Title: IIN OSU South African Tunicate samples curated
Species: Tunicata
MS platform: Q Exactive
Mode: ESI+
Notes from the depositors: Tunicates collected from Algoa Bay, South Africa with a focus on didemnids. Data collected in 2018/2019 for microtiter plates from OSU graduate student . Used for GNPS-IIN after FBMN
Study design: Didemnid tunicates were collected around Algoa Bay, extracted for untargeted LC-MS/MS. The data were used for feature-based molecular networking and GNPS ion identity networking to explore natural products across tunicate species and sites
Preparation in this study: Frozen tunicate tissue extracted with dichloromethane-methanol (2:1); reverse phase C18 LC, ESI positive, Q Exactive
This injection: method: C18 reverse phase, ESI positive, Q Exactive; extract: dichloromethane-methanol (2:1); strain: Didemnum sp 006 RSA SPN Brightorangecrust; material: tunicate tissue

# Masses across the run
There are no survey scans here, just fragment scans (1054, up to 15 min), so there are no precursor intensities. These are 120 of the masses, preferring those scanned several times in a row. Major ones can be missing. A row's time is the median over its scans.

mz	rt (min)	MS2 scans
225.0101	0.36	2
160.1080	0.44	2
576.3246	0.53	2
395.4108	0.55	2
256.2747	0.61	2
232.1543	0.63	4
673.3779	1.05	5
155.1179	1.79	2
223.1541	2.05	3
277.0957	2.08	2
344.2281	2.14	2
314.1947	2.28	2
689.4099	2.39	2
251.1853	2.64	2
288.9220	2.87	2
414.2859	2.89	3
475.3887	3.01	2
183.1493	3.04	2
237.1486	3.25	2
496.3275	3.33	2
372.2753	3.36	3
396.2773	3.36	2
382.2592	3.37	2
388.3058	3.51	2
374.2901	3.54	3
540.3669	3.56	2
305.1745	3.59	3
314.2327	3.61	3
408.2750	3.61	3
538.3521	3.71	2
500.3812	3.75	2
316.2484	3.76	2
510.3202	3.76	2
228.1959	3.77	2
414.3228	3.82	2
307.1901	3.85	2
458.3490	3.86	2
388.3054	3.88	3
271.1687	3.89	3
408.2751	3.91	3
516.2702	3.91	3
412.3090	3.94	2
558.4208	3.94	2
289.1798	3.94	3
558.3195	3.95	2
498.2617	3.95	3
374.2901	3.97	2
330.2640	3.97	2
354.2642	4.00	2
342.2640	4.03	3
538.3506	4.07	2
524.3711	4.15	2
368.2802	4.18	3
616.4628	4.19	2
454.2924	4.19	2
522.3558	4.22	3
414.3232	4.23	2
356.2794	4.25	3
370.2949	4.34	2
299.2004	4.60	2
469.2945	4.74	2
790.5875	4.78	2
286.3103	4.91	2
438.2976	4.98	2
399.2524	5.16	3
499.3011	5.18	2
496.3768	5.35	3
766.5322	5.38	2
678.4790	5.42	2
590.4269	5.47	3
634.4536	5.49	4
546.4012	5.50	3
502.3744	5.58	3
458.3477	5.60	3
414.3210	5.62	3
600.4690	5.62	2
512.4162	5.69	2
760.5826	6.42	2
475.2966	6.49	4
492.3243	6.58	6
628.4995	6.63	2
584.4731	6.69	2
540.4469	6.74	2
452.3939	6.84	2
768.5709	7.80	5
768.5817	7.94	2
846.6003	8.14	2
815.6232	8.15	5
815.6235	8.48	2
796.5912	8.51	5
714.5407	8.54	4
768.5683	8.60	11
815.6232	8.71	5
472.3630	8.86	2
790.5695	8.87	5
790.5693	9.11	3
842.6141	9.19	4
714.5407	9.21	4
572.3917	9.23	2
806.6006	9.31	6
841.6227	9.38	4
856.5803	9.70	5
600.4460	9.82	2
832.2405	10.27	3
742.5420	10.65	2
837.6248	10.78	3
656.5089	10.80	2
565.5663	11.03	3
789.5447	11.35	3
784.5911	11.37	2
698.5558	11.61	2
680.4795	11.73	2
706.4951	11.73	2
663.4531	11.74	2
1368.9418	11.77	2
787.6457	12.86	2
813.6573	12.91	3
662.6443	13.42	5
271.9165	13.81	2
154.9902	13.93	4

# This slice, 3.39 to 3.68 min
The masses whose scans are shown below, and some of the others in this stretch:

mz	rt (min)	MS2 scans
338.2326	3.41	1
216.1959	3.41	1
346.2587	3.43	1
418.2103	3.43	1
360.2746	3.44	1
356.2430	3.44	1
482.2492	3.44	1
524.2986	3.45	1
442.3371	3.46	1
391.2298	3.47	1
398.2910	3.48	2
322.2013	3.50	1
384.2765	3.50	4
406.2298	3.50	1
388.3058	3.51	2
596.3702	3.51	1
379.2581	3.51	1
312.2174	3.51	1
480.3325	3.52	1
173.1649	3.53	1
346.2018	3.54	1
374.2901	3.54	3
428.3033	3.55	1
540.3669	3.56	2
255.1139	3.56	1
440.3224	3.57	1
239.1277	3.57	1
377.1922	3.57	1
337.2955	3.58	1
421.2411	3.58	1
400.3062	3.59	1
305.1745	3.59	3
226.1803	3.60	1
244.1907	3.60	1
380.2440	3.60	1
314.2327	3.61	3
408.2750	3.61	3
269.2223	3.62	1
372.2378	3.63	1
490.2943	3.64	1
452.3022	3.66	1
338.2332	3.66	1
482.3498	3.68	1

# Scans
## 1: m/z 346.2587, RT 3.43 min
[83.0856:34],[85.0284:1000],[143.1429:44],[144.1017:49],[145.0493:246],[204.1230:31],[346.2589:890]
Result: Lipid: CAR 11:0;O (C18H35NO5, [M+H]+).
Peak assignments:
  346.2589 C18H36NO5+ (precursor)
  145.0493 C6H9O4+
  144.1017 C7H14NO2+
  143.1429 C9H19O+
  85.0284 C4H5O2+

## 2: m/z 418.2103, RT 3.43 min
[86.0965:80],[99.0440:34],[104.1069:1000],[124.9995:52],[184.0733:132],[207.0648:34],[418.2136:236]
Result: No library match. No confident formula. Low-mass fragments fit 104.1069 C5H14NO+, 86.0965 C5H12N+. Often a marker: 104.1069 (choline); isomers are possible.

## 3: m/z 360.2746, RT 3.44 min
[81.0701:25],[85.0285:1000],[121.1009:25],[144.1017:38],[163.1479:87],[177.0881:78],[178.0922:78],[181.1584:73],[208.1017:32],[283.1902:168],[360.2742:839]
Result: CAR 12:0;O, C19H37NO5, [M+H]+; acylcarnitine by its class-specific fragments.
Peak assignments:
  360.2742 C19H38NO5+ (precursor)
  283.1902 C16H27O4+
  181.1584 C12H21O+
  163.1479 C12H19+
  85.0285 C4H5O2+

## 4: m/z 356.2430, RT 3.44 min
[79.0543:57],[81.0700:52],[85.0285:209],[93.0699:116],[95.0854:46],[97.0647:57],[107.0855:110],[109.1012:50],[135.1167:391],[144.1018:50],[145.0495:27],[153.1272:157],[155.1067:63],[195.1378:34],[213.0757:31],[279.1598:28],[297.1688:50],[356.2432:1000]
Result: acylcarnitine; CAR 12:2;O; C19H33NO5; [M+H]+.
Peak assignments:
  356.2432 C19H34NO5+ (precursor)
  297.1688 C16H25O5+ (C3H9N lost)
  279.1598 C16H23O4+
  213.0757 C10H13O5+
  195.1378 C12H19O2+
  155.1067 C9H15O2+
  153.1272 C10H17O+
  145.0495 C6H9O4+
  144.1018 C7H14NO2+
  135.1167 C10H15+
  109.1012 C8H13+
  107.0855 C8H11+
  97.0647 C6H9O+
  95.0854 C7H11+
  93.0699 C7H9+
  85.0285 C4H5O2+
  81.0700 C6H9+
  79.0543 C6H7+

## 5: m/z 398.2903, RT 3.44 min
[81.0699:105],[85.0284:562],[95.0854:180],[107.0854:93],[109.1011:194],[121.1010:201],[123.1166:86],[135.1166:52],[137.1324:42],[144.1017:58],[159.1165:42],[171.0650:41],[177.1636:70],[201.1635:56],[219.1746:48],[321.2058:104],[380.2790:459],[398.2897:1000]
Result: Level 3: CAR 15:2;O | C22H39NO5 | [M+H]+. Only the carbons, unsaturation and extra oxygens of the chain are known.
Peak assignments:
  398.2897 C22H40NO5+ (precursor)
  380.2790 C22H38NO4+ (H2O lost)
  321.2058 C19H29O4+
  219.1746 C15H23O+
  201.1635 C15H21+
  177.1636 C13H21+
  171.0650 C8H11O4+
  159.1165 C12H15+
  144.1017 C7H14NO2+
  137.1324 C10H17+
  135.1166 C10H15+
  123.1166 C9H15+
  121.1010 C9H13+
  109.1011 C8H13+
  107.0854 C8H11+
  95.0854 C7H11+
  85.0284 C4H5O2+
  81.0699 C6H9+

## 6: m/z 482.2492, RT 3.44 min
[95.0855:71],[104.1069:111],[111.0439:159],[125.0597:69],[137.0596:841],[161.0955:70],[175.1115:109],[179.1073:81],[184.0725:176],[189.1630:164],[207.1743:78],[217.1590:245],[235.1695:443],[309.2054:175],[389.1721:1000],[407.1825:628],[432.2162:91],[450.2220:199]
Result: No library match. Tentative formulas, best first: C23H36N3O8+, score 0.14. Mass differences fit CH4O to 450.2220. Low-mass fragments fit 125.0597 C7H9O2+, 104.1069 C5H14NO+, 95.0855 C7H11+.

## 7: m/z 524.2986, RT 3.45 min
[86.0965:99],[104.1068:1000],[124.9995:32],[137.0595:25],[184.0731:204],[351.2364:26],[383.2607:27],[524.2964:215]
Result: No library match. Tentative formulas, best first: C24H47NO9P+, score 0.64; C29H43NNaO6+, score 0.09. If right, neutral C24H46NO9P, [M+H]+. Under C24H47NO9P+: assigned product ions: 184.0731 C5H15NO4P+, 104.1068 C5H14NO+, 86.0965 C5H12N+.

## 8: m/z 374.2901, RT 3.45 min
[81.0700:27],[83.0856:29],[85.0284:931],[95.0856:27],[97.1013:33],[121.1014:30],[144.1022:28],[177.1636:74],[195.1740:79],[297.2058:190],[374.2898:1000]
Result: acylcarnitine; CAR 13:0;O; C20H39NO5; [M+H]+.
Peak assignments:
  374.2898 C20H40NO5+ (precursor)
  297.2058 C17H29O4+
  195.1740 C13H23O+
  177.1636 C13H21+
  85.0284 C4H5O2+

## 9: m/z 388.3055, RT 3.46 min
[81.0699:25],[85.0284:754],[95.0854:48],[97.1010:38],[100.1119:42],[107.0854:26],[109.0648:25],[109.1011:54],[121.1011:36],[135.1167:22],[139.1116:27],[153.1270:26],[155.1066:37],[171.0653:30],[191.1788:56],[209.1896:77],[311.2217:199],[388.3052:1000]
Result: The ion is C21H42NO5+. Class: Fatty Acyls.
Peak assignments:
  388.3052 C21H42NO5+ (precursor)
  311.2217 C18H31O4+
  209.1896 C14H25O+
  191.1788 C14H23+
  155.1066 C9H15O2+
  121.1011 C9H13+
  109.1011 C8H13+
  100.1119 C6H14N+
  97.1010 C7H13+
  95.0854 C7H11+
  85.0284 C4H5O2+

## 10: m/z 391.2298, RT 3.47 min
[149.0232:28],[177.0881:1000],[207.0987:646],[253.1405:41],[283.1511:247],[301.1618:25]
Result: Hexa(methoxymethyl)melamine, C15H30N6O6, [M+H]+, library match (level 2). SMILES COCN(COC)c1nc(N(COC)COC)nc(N(COC)COC)n1.
Peak assignments:
  301.1618 C11H21N6O4+ (C4H10O2 lost)
  283.1511 C13H21N3O4+•
  253.1405 C9H21N2O6+
  207.0987 C8H11N6O+
  177.0881 C7H9N6+

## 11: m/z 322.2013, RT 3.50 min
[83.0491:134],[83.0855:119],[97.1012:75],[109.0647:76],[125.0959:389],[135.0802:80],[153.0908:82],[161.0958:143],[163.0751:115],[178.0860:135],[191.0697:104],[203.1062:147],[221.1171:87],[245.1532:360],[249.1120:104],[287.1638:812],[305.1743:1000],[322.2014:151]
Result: Ion C18H28NO4+, likely [M+NH4]+ of C18H24O4; structure open.
Peak assignments:
  322.2014 C18H28NO4+ (precursor)
  305.1743 C18H25O4+ (NH3 lost)
  287.1638 C18H23O3+ (H2O + NH3 lost)
  249.1120 C14H17O4+ (C4H11N lost)
  245.1532 C16H21O2+ (C2H7NO2 lost)
  221.1171 C13H17O3+
  203.1062 C13H15O2+
  191.0697 C11H11O3+
  178.0860 C10H12NO2+
  163.0751 C10H11O2+
  161.0958 C11H13O+
  153.0908 C9H13O2+
  135.0802 C9H11O+
  125.0959 C8H13O+
  109.0647 C7H9O+
  97.1012 C7H13+
  83.0855 C6H11+
  83.0491 C5H7O+

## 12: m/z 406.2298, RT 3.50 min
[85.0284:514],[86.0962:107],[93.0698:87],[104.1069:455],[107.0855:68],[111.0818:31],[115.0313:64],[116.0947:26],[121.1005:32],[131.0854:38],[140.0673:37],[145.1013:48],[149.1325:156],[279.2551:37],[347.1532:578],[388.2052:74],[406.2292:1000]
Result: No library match. No confident formula. Low-mass fragments fit 149.1325 C11H17+, 145.1013 C11H13+, 131.0854 C10H11+, 121.1005 C9H13+, 107.0855 C8H11+, 104.1069 C5H14NO+, 93.0698 C7H9+, 86.0962 C5H12N+, 85.0284 C4H5O2+. Often a marker: 104.1069 (choline), 86.0962 (leucine or isoleucine immonium); isomers are possible.

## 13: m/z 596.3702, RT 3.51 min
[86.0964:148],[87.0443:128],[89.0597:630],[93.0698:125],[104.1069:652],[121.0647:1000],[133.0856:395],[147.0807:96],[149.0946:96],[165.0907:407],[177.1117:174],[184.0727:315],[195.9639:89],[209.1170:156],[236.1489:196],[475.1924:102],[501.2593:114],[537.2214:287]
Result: LPC 24:6, C32H54NO7P, [M+H]+; lysophosphatidylcholine by its class-specific fragments.
Peak assignments:
  209.1170 C12H17O3+
  195.9639 C3H3NO7P+
  184.0727 C5H15NO4P+
  165.0907 C10H13O2+
  147.0807 C10H11O+
  121.0647 C8H9O+
  104.1069 C5H14NO+
  93.0698 C7H9+
  87.0443 C4H7O2+
  86.0964 C5H12N+

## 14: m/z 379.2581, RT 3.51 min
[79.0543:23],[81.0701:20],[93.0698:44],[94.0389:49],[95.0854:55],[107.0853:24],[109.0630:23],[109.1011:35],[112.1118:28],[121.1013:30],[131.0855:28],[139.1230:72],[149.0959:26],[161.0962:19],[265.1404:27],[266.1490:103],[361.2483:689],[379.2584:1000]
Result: Ion formula probably C21H35N2O4+.
Possible structures for C21H34N2O4 [M+H]+ (probability):
  1,9-bis(7-oxoazepan-2-yl)nonane-1,9-dione, O=C1CCCCC(C(=O)CCCCCCCC(=O)C2CCCCC(=O)N2)N1, p=0.14
  CC(=O)N1CCC(C(=O)NCC2C=C(C)C(CC(=O)O)CC2C(C)C)CC1, p=0.07
  CC(C)(O)c1cccc(CC(N)C(O)CC(C(=O)NO)C2CCCCC2)c1, p=0.06
  none of these, p=0.73
Peak assignments:
  379.2584 C21H35N2O4+ (precursor)
  361.2483 C21H33N2O3+ (H2O lost)
  139.1230 C8H15N2+
  121.1013 C9H13+
  112.1118 C7H14N+
  109.1011 C8H13+
  95.0854 C7H11+
  93.0698 C7H9+

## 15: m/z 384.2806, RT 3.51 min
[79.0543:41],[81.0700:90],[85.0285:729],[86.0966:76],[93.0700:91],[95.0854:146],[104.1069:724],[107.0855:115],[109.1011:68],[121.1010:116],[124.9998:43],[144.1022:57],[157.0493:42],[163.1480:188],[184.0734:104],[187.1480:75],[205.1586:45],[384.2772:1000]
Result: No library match. No confident formula. Low-mass fragments fit 163.1480 C12H19+, 144.1022 C7H14NO2+, 121.1010 C9H13+, 109.1011 C8H13+, 107.0855 C8H11+, 104.1069 C5H14NO+, 95.0854 C7H11+, 93.0700 C7H9+, 86.0966 C5H12N+, 85.0285 C4H5O2+, 81.0700 C6H9+, 79.0543 C6H7+. Often a marker: 104.1069 (choline); isomers are possible.

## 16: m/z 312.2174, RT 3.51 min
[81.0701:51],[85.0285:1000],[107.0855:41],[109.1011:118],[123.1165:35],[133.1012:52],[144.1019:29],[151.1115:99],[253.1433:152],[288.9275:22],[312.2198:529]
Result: CAR 10:2, C17H29NO4, [M+H]+; acylcarnitine by its class-specific fragments.
Peak assignments:
  312.2198 C17H30NO4+ (precursor)
  253.1433 C14H21O4+ (C3H9N lost)
  151.1115 C10H15O+
  133.1012 C10H13+
  109.1011 C8H13+
  107.0855 C8H11+
  85.0285 C4H5O2+
  81.0701 C6H9+

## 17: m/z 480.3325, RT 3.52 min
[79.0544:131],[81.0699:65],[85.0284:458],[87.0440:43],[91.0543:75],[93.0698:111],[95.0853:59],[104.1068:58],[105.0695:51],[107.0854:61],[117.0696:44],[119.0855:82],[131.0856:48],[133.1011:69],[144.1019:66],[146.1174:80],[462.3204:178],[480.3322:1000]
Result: CAR 20:4;O2, C27H45NO6, [M+H]+; acylcarnitine by its class-specific fragments.
Peak assignments:
  480.3322 C27H46NO6+ (precursor)
  462.3204 C27H44NO5+ (H2O lost)
  146.1174 C7H16NO2+
  144.1019 C7H14NO2+
  133.1011 C10H13+
  131.0856 C10H11+
  119.0855 C9H11+
  117.0696 C9H9+
  107.0854 C8H11+
  105.0695 C8H9+
  104.1068 C5H14NO+
  95.0853 C7H11+
  93.0698 C7H9+
  91.0543 C7H7+
  87.0440 C4H7O2+
  85.0284 C4H5O2+
  81.0699 C6H9+
  79.0544 C6H7+

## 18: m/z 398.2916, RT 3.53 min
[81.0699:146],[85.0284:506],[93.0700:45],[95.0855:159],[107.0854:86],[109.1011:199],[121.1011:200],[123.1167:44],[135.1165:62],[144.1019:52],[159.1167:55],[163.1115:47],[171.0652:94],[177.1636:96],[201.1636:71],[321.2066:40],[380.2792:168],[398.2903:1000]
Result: Fragments are those of a acylcarnitine. Mass fits CAR 15:2;O, C22H39NO5, as [M+H]+.
Peak assignments:
  398.2903 C22H40NO5+ (precursor)
  380.2792 C22H38NO4+ (H2O lost)
  321.2066 C19H29O4+
  201.1636 C15H21+
  177.1636 C13H21+
  171.0652 C8H11O4+
  163.1115 C11H15O+
  159.1167 C12H15+
  144.1019 C7H14NO2+
  135.1165 C10H15+
  123.1167 C9H15+
  121.1011 C9H13+
  109.1011 C8H13+
  107.0854 C8H11+
  95.0855 C7H11+
  93.0700 C7H9+
  85.0284 C4H5O2+
  81.0699 C6H9+

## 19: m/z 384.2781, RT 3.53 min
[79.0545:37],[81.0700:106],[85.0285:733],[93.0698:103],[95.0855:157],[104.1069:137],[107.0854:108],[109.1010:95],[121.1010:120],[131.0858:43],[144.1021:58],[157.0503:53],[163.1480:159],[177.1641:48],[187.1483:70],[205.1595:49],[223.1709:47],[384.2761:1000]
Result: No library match. No confident formula. Low-mass fragments fit 163.1480 C12H19+, 144.1021 C7H14NO2+, 131.0858 C10H11+, 121.1010 C9H13+, 109.1010 C8H13+, 107.0854 C8H11+, 104.1069 C5H14NO+, 95.0855 C7H11+, 93.0698 C7H9+, 85.0285 C4H5O2+, 81.0700 C6H9+, 79.0545 C6H7+. Often a marker: 104.1069 (choline); isomers are possible.

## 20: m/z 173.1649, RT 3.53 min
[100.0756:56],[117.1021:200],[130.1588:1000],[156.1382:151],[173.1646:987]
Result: The ion is C9H21N2O+.
Peak assignments:
  173.1646 C9H21N2O+ (precursor)
  156.1382 C9H18NO+ (NH3 lost)
  130.1588 C8H20N+ (HNCO lost)
  117.1021 C5H13N2O+ (C4H8 lost)
  100.0756 C5H10NO+ (C4H11N lost)

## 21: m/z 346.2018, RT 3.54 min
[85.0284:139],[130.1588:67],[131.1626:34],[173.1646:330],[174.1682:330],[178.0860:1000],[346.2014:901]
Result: The ion is C20H28NO4+. Another ion of the same compound would help confirm this.
Peak assignments:
  346.2014 C20H28NO4+ (precursor)
  178.0860 C10H12NO2+
  130.1588 C8H20N+
  85.0284 C4H5O2+

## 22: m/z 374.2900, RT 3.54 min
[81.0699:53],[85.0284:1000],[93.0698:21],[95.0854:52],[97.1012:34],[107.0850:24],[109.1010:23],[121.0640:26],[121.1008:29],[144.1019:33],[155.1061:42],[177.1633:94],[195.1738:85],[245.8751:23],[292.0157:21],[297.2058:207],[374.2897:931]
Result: [M+H]+ of CAR 13:0;O, C20H39NO5 (rule-based lipid annotation).
Peak assignments:
  374.2897 C20H40NO5+ (precursor)
  297.2058 C17H29O4+
  195.1738 C13H23O+
  177.1633 C13H21+
  155.1061 C9H15O2+
  95.0854 C7H11+
  85.0284 C4H5O2+
  81.0699 C6H9+

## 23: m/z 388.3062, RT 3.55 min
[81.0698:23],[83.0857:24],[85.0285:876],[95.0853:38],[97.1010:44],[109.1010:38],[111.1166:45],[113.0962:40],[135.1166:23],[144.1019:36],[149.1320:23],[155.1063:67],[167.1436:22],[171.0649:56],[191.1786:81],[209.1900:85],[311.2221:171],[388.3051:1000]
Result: Level 3: CAR 14:0;O | C21H41NO5 | [M+H]+.
Peak assignments:
  388.3051 C21H42NO5+ (precursor)
  311.2221 C18H31O4+
  209.1900 C14H25O+
  191.1786 C14H23+
  171.0649 C8H11O4+
  155.1063 C9H15O2+
  144.1019 C7H14NO2+
  113.0962 C7H13O+
  111.1166 C8H15+
  109.1010 C8H13+
  97.1010 C7H13+
  95.0853 C7H11+
  85.0285 C4H5O2+

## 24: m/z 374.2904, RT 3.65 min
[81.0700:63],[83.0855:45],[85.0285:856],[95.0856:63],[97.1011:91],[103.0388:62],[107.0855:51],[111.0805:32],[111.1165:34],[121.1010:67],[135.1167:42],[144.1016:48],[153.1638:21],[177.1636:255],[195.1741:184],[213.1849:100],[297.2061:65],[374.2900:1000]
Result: Level 3: CAR 13:0;O | C20H39NO5 | [M+H]+.
Peak assignments:
  374.2900 C20H40NO5+ (precursor)
  297.2061 C17H29O4+
  213.1849 C13H25O2+
  195.1741 C13H23O+
  177.1636 C13H21+
  144.1016 C7H14NO2+
  135.1167 C10H15+
  121.1010 C9H13+
  107.0855 C8H11+
  103.0388 C4H7O3+
  97.1011 C7H13+
  95.0856 C7H11+
  85.0285 C4H5O2+
  83.0855 C6H11+
  81.0700 C6H9+

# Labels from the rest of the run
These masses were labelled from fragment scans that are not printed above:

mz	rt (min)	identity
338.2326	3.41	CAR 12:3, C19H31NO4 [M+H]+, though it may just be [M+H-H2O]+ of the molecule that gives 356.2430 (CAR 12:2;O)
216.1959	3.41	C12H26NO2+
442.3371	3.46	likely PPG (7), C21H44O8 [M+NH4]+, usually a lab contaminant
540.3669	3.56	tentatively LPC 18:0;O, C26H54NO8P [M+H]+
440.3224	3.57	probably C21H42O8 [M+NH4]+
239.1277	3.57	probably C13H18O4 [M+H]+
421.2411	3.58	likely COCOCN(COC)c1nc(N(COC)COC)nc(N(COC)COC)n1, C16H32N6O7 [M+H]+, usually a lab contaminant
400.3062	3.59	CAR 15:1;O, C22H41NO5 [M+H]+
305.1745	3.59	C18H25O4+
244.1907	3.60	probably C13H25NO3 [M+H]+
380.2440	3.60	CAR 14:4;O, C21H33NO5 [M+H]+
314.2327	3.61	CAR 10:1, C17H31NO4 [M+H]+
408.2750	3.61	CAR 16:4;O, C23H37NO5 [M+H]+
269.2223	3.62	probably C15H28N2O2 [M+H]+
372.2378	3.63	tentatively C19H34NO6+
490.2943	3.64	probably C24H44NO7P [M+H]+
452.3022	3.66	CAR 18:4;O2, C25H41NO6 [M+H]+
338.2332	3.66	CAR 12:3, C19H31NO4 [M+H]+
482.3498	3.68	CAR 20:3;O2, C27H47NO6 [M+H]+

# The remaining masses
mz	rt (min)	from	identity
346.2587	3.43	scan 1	CAR 11:0;O, C18H35NO5 [M+H]+
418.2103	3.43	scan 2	not assigned
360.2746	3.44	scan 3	CAR 12:0;O, C19H37NO5 [M+H]+
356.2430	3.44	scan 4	CAR 12:2;O, C19H33NO5 [M+H]+
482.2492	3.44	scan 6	not assigned
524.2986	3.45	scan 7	not assigned
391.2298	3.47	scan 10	putatively Hexa(methoxymethyl)melamine, C15H30N6O6 [M+H]+, usually a lab contaminant
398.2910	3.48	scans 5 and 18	CAR 15:2;O, C22H39NO5 [M+H]+
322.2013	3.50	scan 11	probably C18H24O4 [M+NH4]+
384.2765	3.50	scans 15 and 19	not assigned
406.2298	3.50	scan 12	not assigned
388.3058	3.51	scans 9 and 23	CAR 14:0;O, C21H41NO5 [M+H]+
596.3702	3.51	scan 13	LPC 24:6, C32H54NO7P [M+H]+
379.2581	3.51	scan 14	tentatively C21H35N2O4+
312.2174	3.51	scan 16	CAR 10:2, C17H29NO4 [M+H]+
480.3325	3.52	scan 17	CAR 20:4;O2, C27H45NO6 [M+H]+
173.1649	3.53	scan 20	C9H21N2O+
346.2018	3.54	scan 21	probably C20H28NO4+
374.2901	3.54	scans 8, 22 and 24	CAR 13:0;O, C20H39NO5 [M+H]+
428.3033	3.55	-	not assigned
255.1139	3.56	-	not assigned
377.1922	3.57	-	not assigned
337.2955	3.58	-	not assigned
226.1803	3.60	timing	probably [M+H-H2O]+ of the molecule that gives 244.1907 (C13H25NO3)

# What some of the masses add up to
- At 3.60 min, 2 masses probably come from one molecule, C13H25NO3: 244.1907 [M+H]+ and 226.1803 [M+H-H2O]+.